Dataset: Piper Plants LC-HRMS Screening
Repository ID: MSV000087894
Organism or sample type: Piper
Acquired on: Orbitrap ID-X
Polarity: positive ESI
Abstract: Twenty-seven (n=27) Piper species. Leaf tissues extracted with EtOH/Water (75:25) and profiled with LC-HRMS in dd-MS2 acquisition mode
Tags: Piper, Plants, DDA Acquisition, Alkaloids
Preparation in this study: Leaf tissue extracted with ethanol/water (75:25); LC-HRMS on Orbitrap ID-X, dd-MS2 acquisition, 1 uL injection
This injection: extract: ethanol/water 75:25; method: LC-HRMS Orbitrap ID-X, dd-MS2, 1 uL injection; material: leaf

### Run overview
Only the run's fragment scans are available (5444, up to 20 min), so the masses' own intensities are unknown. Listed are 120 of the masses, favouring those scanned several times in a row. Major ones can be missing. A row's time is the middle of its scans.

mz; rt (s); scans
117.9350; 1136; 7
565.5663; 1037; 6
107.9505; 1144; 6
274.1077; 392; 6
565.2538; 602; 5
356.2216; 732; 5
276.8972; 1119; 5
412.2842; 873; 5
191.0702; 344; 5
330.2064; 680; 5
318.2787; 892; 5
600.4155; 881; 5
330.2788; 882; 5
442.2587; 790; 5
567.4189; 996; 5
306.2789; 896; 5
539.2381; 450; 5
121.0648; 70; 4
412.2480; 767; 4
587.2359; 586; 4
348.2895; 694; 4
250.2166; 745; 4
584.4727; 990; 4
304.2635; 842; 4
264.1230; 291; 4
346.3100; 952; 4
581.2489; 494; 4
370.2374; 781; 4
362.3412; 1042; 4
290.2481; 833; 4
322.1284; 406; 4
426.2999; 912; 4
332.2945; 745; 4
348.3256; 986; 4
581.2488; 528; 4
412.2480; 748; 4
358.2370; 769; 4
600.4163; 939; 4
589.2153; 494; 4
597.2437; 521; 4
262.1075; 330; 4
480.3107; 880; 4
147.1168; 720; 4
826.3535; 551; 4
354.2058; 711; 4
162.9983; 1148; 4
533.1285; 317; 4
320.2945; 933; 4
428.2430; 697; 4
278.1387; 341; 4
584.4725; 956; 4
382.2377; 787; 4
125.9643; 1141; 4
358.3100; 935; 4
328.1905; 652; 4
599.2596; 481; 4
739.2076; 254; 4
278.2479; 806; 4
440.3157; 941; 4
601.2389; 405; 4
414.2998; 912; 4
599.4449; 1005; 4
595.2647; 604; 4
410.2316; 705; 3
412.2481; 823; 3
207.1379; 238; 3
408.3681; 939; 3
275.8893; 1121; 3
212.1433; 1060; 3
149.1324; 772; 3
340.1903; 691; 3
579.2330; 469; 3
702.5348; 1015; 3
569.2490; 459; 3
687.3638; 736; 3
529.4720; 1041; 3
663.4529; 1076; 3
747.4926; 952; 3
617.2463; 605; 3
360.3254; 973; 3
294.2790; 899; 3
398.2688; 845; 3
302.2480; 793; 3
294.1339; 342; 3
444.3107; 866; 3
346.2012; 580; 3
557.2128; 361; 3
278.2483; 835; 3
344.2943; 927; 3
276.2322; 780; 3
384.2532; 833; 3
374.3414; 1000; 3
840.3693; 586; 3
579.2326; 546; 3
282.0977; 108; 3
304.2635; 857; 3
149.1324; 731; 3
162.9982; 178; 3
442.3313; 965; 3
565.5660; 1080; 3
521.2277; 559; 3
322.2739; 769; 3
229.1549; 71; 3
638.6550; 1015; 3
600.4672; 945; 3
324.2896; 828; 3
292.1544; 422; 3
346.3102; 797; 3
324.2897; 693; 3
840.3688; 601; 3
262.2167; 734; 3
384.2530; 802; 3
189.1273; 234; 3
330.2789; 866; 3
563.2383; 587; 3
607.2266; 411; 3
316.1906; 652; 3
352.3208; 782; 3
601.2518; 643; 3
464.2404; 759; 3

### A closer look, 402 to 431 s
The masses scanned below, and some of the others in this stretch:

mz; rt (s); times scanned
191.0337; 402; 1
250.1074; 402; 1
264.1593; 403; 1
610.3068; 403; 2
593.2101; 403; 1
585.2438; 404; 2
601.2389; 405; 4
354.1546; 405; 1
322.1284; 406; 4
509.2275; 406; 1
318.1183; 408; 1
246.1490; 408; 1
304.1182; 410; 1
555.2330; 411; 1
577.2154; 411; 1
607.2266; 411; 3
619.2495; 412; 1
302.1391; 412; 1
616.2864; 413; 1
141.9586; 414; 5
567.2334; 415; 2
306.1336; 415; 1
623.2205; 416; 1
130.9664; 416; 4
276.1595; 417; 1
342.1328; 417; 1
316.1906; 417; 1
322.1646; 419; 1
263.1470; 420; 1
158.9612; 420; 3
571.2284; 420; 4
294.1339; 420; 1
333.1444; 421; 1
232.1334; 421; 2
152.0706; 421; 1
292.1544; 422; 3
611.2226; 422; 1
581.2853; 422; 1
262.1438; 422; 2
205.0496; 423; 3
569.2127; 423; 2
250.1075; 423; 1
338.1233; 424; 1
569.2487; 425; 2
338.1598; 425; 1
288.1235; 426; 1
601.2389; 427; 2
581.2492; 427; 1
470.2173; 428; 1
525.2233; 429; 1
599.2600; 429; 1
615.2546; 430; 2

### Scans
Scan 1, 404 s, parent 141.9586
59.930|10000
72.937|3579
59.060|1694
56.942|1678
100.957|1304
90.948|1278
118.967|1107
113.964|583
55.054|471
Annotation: Likely inorganic or metal-containing ion. Estimated probability 0.80.

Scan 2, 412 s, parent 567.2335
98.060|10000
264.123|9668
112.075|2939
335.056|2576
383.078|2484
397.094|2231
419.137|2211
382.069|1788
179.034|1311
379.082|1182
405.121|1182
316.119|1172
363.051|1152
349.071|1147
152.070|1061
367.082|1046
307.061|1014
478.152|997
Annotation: Fragments with one fitting formula: 152.070 C8H10NO2+, 112.075 C6H10NO+, 98.060 C5H8NO+. Formula: undetermined. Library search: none.

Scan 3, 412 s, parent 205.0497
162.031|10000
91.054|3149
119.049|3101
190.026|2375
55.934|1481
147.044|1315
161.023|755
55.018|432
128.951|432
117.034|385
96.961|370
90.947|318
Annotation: Fragment formulas: 161.023 C9H5O3+, 147.044 C9H7O2+, 119.049 C8H7O+, 91.054 C7H7+, 55.018 C3H3O+. Ion formula C11H9O4+; adduct and structure open. May be an in-source fragment. Estimated probability 1.00.

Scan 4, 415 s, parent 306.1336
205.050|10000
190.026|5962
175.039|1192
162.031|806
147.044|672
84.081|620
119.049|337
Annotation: Peaks explained: 205.050 C11H9O4+, 175.039 C10H7O3+, 147.044 C9H7O2+. Ion formula C16H20NO5+; adduct and structure open. Estimated probability 0.99.

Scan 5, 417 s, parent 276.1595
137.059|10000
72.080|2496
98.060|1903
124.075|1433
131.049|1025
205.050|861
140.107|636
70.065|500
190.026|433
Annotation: Fragments: 137.059 C8H9O2+, 72.080 C4H10N+. Ion C16H22NO3+, likely [M+H]+ of C16H21NO3; structure open. Estimated probability 0.92. Likely class: Phenols.
Possible structures for C16H21NO3 [M+H]+ (probability):
- COc1cc(CCC=CC(=O)N2CCCC2)ccc1O (in silico): 11%
- other: 89%

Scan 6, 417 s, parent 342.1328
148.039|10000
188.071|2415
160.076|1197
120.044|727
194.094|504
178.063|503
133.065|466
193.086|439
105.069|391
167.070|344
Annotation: Fragment formulas: 193.086 C11H13O3+, 188.071 C11H10NO2+, 160.076 C10H10NO+, 148.039 C8H6NO2+, 133.065 C9H9O+, 120.044 C7H6NO+. Tentative composition C19H20NO5+. Estimated probability 0.59.

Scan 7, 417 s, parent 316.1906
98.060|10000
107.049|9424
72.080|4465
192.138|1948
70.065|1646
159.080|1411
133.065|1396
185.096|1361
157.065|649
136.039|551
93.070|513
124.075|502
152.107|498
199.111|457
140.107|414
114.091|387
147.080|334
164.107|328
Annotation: Assigned product ions: 107.049 C7H7O+, 98.060 C5H8NO+. Ion C19H26NO3+, likely [M+H]+ of C19H25NO3; structure open. Estimated probability 0.84.

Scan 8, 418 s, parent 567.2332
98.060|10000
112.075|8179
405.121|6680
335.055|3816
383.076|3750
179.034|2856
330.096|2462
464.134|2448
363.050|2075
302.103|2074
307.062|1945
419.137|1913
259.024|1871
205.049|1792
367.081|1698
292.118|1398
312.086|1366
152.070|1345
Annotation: Assigned ions: 383.076 C20H15O8+, 335.055 C19H11O6+, 330.096 C17H16NO6+, 179.034 C9H7O4+, 112.075 C6H10NO+, 98.060 C5H8NO+. Tentative composition C30H35N2O9+. Estimated probability 0.60.

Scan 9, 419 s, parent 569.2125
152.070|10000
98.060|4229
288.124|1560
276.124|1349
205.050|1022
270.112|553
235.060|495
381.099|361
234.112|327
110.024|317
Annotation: Fragments with one fitting formula: 152.070 C8H10NO2+, 98.060 C5H8NO+. Formula: undetermined. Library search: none.

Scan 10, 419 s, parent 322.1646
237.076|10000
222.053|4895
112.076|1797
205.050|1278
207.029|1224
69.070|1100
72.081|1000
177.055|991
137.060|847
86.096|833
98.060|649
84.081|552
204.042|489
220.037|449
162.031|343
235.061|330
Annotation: Fragment formulas: 237.076 C12H13O5+, 112.076 C6H10NO+. Ion C17H24NO5+, likely [M+H]+ of C17H23NO5; structure open. Estimated probability 0.95. Likely class: Cinnamic acids and derivatives.

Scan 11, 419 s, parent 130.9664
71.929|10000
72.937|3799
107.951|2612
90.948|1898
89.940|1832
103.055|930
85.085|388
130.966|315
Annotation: Likely inorganic or metal-containing ion. Estimated probability 0.80.

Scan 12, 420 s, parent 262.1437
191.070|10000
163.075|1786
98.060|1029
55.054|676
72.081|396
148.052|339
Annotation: Fragments: 191.070 C11H11O3+, 163.075 C10H11O2+, 98.060 C5H8NO+. Level 3: related to the [M+H]+ ion of Piperlotine A, COc1ccc(C=CC(=O)N2CCCC2)cc1, with +CH2O (+30.0106 Da). Ion C15H20NO3+, neutral C15H19NO3.

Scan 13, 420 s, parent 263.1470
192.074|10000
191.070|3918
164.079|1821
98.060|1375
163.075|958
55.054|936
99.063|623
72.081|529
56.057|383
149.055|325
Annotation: Ion formula C15H20NO3+; adduct and structure open. What was isolated is the M+1 isotope of that ion.

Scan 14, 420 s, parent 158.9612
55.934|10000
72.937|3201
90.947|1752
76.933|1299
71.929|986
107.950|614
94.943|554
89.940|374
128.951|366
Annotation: Likely inorganic or metal-containing ion. Estimated probability 0.80.

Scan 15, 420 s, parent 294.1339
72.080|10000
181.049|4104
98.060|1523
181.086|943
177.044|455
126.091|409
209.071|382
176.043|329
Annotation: Peaks explained: 181.049 C9H9O4+, 98.060 C5H8NO+, 72.080 C4H10N+. Tentative composition C15H20NO5+. Estimated probability 0.79.

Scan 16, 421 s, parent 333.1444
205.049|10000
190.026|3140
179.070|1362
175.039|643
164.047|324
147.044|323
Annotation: Peaks explained: 205.049 C11H9O4+, 179.070 C10H11O3+, 175.039 C10H7O3+. Tentative composition C17H21N2O5+. Estimated probability 0.58.

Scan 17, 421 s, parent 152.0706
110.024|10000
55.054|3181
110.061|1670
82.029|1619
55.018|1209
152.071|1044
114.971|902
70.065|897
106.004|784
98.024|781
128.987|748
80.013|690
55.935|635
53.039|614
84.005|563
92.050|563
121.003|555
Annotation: Fragment formulas: 110.024 C5H4NO2+, 55.054 C4H7+. Ion formula C8H10NO2+; adduct and structure open. Estimated probability 1.00.

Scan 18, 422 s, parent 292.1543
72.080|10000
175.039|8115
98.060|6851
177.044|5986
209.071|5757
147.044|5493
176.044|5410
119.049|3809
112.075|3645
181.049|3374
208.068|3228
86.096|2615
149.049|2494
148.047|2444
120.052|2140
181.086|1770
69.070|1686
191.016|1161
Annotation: Ion C16H22NO4+, likely [M+H]+ of C16H21NO4; structure open. Estimated probability 0.84.
Possible structures for C16H21NO4 [M+H]+ (probability):
- COc1cc(C=CC(=O)N2CCCCC2)cc(OC)c1O: 44%
- 1-pyrrolidin-1-yl-3-(3,4,5-trimethoxyphenyl)prop-2-en-1-one, COc1cc(C=CC(=O)N2CCCC2)cc(OC)c1OC: 6%
- other: 50%

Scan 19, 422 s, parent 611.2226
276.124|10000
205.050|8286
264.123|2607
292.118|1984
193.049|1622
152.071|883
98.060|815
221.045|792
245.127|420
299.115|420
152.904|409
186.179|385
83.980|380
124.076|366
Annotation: Fragments with one fitting formula: 152.071 C8H10NO2+, 98.060 C5H8NO+. Formula: undetermined. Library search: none.

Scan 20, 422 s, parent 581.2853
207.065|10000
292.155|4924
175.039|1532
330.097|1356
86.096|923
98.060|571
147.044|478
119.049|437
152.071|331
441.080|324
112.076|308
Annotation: Fragments with one fitting formula: 98.060 C5H8NO+, 86.096 C5H12N+. Formula candidates: C32H41N2O8+, score 0.23. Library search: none.

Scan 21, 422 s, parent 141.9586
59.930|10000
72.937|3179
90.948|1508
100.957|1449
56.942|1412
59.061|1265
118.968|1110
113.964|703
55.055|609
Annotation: Likely inorganic or metal-containing ion. Estimated probability 0.80.

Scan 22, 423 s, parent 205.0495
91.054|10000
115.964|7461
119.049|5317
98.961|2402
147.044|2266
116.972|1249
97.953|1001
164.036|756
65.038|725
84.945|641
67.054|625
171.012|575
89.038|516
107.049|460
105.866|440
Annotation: Fragments: 147.044 C9H7O2+, 119.049 C8H7O+, 91.054 C7H7+. Ion formula C11H9O4+; adduct and structure open. May be an in-source fragment. Estimated probability 0.99.

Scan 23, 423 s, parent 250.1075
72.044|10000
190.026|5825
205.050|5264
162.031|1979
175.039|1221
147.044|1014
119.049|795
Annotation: Fragments: 205.050 C11H9O4+, 175.039 C10H7O3+, 147.044 C9H7O2+, 119.049 C8H7O+, 72.044 C3H6NO+. Ion C13H16NO4+, likely [M+H]+ of C13H15NO4; structure open. Estimated probability 1.00. Likely class: Cinnamic acids and derivatives.
Possible structures for C13H15NO4 [M+H]+ (probability):
- COc1cc2c(cc1C=CC(=O)N(C)C)OCO2 (in silico): 17%
- other: 83%

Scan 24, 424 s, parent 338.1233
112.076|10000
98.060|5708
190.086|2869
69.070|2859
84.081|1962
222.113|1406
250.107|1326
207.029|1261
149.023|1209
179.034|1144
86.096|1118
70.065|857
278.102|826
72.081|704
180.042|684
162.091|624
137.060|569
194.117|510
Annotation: Fragments: 190.086 C11H12NO2+, 112.076 C6H10NO+, 98.060 C5H8NO+. Ion formula C16H20NO7+; adduct and structure open. Estimated probability 0.97.

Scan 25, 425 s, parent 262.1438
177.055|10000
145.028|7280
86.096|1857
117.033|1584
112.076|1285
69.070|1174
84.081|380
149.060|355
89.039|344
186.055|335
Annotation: Peaks explained: 177.055 C10H9O3+, 145.028 C9H5O2+. Ion formula C15H20NO3+; adduct and structure open. Estimated probability 1.00. Likely class: Cinnamic acids and derivatives.

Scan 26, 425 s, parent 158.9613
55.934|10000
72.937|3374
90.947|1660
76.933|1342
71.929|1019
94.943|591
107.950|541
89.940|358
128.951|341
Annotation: Likely salt cluster ion. Estimated probability 0.80.

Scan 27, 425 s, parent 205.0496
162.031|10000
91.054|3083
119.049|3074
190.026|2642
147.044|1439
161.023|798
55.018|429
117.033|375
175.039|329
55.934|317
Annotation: Assigned ions: 161.023 C9H5O3+, 147.044 C9H7O2+, 119.049 C8H7O+, 91.054 C7H7+, 55.018 C3H3O+. Ion formula C11H9O4+; adduct and structure open. May be an in-source fragment. Estimated probability 1.00.

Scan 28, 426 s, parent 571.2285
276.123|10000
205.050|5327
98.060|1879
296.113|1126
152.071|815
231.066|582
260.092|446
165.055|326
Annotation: Fragment formulas: 276.123 C15H18NO4+, 205.050 C11H9O4+. Ion formula C29H35N2O10+; adduct and structure open. Estimated probability 0.93. Likely class: Benzodioxoles.

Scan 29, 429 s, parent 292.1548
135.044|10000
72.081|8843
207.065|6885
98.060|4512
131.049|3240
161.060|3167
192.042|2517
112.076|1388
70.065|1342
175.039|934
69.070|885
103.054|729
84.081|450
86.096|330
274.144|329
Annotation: Assigned ions: 135.044 C8H7O2+, 72.081 C4H10N+. Ion formula C16H22NO4+; adduct and structure open. Estimated probability 0.99.

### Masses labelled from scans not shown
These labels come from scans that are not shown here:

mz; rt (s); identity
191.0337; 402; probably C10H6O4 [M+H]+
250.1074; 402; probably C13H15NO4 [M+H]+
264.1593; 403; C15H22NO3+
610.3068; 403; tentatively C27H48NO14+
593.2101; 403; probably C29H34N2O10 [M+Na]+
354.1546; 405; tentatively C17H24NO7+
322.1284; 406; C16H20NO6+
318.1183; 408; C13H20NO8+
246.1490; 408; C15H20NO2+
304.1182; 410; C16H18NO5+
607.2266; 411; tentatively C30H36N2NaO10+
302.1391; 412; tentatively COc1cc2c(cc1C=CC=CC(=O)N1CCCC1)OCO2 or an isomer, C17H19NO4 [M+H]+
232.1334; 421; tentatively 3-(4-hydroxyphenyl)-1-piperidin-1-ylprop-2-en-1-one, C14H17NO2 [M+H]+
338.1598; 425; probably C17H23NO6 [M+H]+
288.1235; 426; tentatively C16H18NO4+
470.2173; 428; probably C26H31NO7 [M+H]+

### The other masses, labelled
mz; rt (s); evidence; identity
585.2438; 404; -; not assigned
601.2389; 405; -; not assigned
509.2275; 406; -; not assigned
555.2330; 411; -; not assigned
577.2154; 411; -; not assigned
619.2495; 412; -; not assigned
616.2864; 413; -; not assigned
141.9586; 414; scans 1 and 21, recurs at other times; probably an inorganic or metal-containing ion (perhaps background, or a peak's tail)
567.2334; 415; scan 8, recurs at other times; tentatively C30H35N2O9+ (perhaps background, or a peak's tail)
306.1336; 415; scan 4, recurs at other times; C16H20NO5+ (perhaps background, or a peak's tail)
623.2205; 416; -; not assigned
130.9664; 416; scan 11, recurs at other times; probably an inorganic or metal-containing ion (perhaps background, or a peak's tail)
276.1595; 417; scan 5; probably C16H21NO3 [M+H]+
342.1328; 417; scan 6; tentatively C19H20NO5+
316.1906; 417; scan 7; probably C19H25NO3 [M+H]+
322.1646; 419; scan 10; probably C17H23NO5 [M+H]+
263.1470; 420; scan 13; perhaps an isotope peak of C15H20NO3+
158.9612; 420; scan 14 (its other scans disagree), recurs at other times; probably an inorganic or metal-containing ion (perhaps background, or a peak's tail)
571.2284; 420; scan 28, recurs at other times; C29H35N2O10+ (perhaps background, or a peak's tail)
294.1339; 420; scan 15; tentatively C15H20NO5+
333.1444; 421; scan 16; tentatively C17H21N2O5+
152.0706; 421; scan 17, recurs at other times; C8H10NO2+ (perhaps background, or a peak's tail)
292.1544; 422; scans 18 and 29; probably C16H21NO4 [M+H]+
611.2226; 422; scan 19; not assigned
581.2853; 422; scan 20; not assigned
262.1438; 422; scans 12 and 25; probably C15H19NO3 [M+H]+
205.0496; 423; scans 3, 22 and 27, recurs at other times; C11H9O4+ (perhaps background, or a peak's tail)
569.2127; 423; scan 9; not assigned
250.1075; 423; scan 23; probably C13H15NO4 [M+H]+
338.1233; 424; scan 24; C16H20NO7+
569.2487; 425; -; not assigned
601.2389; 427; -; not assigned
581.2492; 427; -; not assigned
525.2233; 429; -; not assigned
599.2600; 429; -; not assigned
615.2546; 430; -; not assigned